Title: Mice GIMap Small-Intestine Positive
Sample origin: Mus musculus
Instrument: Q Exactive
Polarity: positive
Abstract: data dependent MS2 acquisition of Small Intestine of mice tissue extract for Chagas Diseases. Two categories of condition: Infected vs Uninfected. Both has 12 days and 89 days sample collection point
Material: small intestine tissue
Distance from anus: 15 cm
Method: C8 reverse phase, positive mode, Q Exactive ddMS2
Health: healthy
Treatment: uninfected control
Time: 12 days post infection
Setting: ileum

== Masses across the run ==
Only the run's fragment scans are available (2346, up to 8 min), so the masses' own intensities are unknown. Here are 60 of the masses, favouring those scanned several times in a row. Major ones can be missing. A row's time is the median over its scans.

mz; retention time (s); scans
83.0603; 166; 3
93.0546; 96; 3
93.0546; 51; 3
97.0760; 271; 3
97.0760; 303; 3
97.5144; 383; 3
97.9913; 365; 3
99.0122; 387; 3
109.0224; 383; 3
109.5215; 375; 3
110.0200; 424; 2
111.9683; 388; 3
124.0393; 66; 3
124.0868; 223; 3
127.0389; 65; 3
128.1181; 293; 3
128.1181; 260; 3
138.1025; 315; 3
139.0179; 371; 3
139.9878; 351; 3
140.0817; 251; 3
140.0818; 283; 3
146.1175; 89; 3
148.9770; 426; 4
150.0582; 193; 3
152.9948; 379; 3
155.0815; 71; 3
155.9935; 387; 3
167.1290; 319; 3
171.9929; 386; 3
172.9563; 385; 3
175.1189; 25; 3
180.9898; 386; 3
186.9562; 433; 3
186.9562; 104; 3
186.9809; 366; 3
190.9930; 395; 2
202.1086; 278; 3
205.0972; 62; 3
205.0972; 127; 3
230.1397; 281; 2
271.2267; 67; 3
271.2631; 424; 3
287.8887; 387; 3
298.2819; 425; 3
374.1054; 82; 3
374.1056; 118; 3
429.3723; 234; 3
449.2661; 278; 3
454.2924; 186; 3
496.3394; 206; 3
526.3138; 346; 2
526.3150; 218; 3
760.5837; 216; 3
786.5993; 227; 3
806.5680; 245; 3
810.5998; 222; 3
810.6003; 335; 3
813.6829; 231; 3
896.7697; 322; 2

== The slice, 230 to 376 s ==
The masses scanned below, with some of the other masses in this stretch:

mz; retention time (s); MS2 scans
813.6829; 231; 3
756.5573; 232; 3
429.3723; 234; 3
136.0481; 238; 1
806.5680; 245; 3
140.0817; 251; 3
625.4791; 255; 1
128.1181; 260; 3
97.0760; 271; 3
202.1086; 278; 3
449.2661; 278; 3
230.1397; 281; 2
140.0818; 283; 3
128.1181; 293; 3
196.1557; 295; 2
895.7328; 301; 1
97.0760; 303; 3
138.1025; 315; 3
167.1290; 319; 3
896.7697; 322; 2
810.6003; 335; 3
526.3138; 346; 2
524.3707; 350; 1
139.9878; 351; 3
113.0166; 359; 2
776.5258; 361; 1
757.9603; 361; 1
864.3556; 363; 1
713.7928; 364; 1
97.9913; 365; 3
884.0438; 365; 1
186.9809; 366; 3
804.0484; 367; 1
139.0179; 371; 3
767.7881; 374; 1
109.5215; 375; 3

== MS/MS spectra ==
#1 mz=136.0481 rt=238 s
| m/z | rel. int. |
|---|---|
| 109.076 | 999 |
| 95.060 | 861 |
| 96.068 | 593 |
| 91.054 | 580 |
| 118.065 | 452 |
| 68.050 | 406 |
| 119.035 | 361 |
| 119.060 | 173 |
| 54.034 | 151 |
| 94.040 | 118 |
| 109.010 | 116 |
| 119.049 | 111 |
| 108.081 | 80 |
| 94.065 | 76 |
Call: Composition C4H7N3NaO+; not identified further. Another ion of the same compound would help confirm this.

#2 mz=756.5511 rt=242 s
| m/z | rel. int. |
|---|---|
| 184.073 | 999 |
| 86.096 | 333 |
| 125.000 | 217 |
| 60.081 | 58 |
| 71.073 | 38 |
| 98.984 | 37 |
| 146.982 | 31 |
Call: [M+H]+ of PC 34:3, C42H78NO8P. (p = 0.99).
Annotated peaks: 60.081 = C3H10N+; 86.096 = C5H12N+; 125.000 = C2H6O4P+; 184.073 = C5H15NO4P+

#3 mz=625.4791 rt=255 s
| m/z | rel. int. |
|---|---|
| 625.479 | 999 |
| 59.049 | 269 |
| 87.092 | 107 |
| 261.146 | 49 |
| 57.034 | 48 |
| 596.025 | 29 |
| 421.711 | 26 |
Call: Low-mass fragments fit 87.092 C4H11N2+, 59.049 C3H7O+, 57.034 C3H5O+.

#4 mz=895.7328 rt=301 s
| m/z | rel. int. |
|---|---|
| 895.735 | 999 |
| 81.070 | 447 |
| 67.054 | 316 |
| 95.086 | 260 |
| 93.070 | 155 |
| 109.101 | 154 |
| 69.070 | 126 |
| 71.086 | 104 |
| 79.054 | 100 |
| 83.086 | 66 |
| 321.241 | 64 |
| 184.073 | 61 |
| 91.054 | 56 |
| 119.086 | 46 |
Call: Best ion formula, uncertain: C55H100NaO7+.
Annotated peaks: 67.054 = C5H7+; 69.070 = C5H9+; 71.086 = C5H11+; 79.054 = C6H7+; 81.070 = C6H9+; 83.086 = C6H11+; 91.054 = C7H7+; 93.070 = C7H9+; 95.086 = C7H11+; 109.101 = C8H13+; 119.086 = C9H11+; 321.241 = C20H33O3+; 895.735 = C55H100NaO7+ (precursor)

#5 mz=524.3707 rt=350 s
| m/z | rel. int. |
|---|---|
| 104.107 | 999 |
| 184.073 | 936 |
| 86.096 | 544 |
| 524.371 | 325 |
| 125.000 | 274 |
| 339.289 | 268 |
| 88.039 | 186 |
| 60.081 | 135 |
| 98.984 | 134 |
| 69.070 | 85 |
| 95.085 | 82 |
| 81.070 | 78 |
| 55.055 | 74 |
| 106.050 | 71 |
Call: LPC 18:0, C26H54NO7P, [M+H]+; lysophosphatidylcholine by its class-specific fragments. Branching and the place of the chain on the backbone are not determined.
Annotated peaks: 55.055 = C4H7+; 60.081 = C3H10N+; 69.070 = C5H9+; 81.070 = C6H9+; 86.096 = C5H12N+; 88.039 = C3H6NO2+; 95.085 = C7H11+; 98.984 = H4O4P+; 104.107 = C5H14NO+; 106.050 = C3H8NO3+; 125.000 = C2H6O4P+; 184.073 = C5H15NO4P+; 339.289 = C21H39O3+; 524.371 = C26H55NO7P+ (precursor)

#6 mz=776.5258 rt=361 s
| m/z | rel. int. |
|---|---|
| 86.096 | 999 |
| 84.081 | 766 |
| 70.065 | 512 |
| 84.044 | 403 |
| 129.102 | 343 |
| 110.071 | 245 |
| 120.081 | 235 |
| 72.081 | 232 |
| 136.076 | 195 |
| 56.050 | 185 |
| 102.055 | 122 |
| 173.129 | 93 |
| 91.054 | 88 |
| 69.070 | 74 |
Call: Low-mass fragments fit 173.129 C8H17N2O2+, 136.076 C8H10NO+, 129.102 C6H13N2O+, 120.081 C8H10N+, 110.071 C5H8N3+, 102.055 C4H8NO2+, 91.054 C7H7+, 86.096 C5H12N+, 84.081 C5H10N+, 84.044 C4H6NO+, 72.081 C4H10N+, 70.065 C4H8N+, 69.070 C5H9+, 56.050 C3H6N+. Possible markers: 136.076 (tyrosine immonium), 120.081 (phenylalanine immonium), 110.071 (histidine immonium).

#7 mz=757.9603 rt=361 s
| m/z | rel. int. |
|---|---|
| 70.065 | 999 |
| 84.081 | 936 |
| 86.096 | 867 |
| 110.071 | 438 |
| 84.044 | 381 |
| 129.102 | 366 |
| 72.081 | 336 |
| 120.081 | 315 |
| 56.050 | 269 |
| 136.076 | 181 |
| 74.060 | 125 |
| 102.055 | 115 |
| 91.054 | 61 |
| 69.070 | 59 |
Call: Low-mass fragments fit 136.076 C8H10NO+, 129.102 C6H13N2O+, 120.081 C8H10N+, 110.071 C5H8N3+, 102.055 C4H8NO2+, 91.054 C7H7+, 86.096 C5H12N+, 84.081 C5H10N+, 84.044 C4H6NO+, 74.060 C3H8NO+, 72.081 C4H10N+, 70.065 C4H8N+, 69.070 C5H9+, 56.050 C3H6N+. Possible markers: 136.076 (tyrosine immonium), 120.081 (phenylalanine immonium), 110.071 (histidine immonium).

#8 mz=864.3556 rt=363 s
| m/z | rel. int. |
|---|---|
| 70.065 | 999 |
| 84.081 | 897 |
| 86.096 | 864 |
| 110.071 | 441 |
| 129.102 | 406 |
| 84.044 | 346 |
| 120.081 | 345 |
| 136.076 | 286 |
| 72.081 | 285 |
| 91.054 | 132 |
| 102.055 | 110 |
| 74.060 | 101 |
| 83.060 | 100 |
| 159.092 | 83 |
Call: Low-mass fragments fit 159.092 C10H11N2+, 136.076 C8H10NO+, 129.102 C6H13N2O+, 120.081 C8H10N+, 110.071 C5H8N3+, 102.055 C4H8NO2+, 91.054 C7H7+, 86.096 C5H12N+, 84.081 C5H10N+, 84.044 C4H6NO+, 83.060 C4H7N2+, 74.060 C3H8NO+, 72.081 C4H10N+, 70.065 C4H8N+. Possible markers: 136.076 (tyrosine immonium), 120.081 (phenylalanine immonium), 110.071 (histidine immonium).

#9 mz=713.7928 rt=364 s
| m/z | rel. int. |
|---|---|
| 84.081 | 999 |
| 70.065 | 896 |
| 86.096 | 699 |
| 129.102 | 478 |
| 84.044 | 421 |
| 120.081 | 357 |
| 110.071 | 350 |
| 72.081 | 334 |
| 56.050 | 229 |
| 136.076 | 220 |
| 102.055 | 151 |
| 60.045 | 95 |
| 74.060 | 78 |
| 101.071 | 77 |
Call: Low-mass fragments fit 136.076 C8H10NO+, 129.102 C6H13N2O+, 120.081 C8H10N+, 110.071 C5H8N3+, 102.055 C4H8NO2+, 101.071 C4H9N2O+, 86.096 C5H12N+, 84.081 C5H10N+, 84.044 C4H6NO+, 74.060 C3H8NO+, 72.081 C4H10N+, 70.065 C4H8N+, 60.045 C2H6NO+, 56.050 C3H6N+. Possible markers: 136.076 (tyrosine immonium), 120.081 (phenylalanine immonium), 110.071 (histidine immonium).

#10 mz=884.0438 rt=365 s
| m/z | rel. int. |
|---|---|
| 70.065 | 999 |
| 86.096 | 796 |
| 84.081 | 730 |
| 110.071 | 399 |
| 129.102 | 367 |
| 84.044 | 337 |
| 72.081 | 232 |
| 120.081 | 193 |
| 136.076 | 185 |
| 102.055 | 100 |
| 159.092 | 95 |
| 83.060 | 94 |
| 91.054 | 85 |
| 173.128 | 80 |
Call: Low-mass fragments fit 173.128 C8H17N2O2+, 159.092 C10H11N2+, 136.076 C8H10NO+, 129.102 C6H13N2O+, 120.081 C8H10N+, 110.071 C5H8N3+, 102.055 C4H8NO2+, 91.054 C7H7+, 86.096 C5H12N+, 84.081 C5H10N+, 84.044 C4H6NO+, 83.060 C4H7N2+, 72.081 C4H10N+, 70.065 C4H8N+. Possible markers: 136.076 (tyrosine immonium), 120.081 (phenylalanine immonium), 110.071 (histidine immonium).

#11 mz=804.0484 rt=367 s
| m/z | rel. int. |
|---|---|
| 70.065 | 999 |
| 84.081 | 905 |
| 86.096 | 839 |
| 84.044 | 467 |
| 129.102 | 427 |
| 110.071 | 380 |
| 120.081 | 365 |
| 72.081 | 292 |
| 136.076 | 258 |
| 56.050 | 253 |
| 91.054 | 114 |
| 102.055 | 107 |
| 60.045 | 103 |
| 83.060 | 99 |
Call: Low-mass fragments fit 136.076 C8H10NO+, 129.102 C6H13N2O+, 120.081 C8H10N+, 110.071 C5H8N3+, 102.055 C4H8NO2+, 91.054 C7H7+, 86.096 C5H12N+, 84.081 C5H10N+, 84.044 C4H6NO+, 83.060 C4H7N2+, 72.081 C4H10N+, 70.065 C4H8N+, 60.045 C2H6NO+, 56.050 C3H6N+. Possible markers: 136.076 (tyrosine immonium), 120.081 (phenylalanine immonium), 110.071 (histidine immonium).

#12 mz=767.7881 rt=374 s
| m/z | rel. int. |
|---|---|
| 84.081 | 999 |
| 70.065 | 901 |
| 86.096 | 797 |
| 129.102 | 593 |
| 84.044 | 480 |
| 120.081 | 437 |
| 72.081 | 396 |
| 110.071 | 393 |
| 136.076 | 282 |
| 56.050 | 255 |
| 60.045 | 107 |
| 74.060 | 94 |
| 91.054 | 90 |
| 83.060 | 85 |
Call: Low-mass fragments fit 136.076 C8H10NO+, 129.102 C6H13N2O+, 120.081 C8H10N+, 110.071 C5H8N3+, 91.054 C7H7+, 86.096 C5H12N+, 84.081 C5H10N+, 84.044 C4H6NO+, 83.060 C4H7N2+, 74.060 C3H8NO+, 72.081 C4H10N+, 70.065 C4H8N+, 60.045 C2H6NO+, 56.050 C3H6N+. Possible markers: 136.076 (tyrosine immonium), 120.081 (phenylalanine immonium), 110.071 (histidine immonium).

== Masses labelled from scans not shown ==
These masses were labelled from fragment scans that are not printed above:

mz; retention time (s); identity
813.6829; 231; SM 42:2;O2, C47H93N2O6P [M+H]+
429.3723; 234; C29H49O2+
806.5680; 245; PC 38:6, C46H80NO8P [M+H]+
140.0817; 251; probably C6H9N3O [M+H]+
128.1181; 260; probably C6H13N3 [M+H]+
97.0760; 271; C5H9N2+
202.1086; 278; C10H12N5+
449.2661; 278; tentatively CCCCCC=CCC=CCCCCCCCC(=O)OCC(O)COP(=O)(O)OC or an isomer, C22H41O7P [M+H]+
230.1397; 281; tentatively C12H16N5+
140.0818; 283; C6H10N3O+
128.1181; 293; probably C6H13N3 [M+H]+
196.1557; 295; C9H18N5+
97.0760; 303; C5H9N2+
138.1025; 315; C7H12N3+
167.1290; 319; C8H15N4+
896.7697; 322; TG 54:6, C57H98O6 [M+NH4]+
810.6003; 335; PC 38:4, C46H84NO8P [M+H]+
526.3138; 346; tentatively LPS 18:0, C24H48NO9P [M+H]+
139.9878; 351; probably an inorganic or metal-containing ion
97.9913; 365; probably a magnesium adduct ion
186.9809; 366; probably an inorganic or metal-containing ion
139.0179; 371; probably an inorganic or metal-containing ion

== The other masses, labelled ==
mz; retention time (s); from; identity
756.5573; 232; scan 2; PC 34:3, C42H78NO8P [M+H]+
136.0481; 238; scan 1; probably C4H7N3NaO+
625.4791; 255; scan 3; no label
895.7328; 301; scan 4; tentatively C55H100NaO7+
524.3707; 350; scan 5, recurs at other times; LPC 18:0, C26H54NO7P [M+H]+ (perhaps background, or a peak's tail)
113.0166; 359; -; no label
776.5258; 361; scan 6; no label
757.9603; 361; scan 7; no label
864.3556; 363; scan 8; no label
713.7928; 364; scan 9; no label
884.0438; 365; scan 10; no label
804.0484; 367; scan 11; no label
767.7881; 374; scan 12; no label
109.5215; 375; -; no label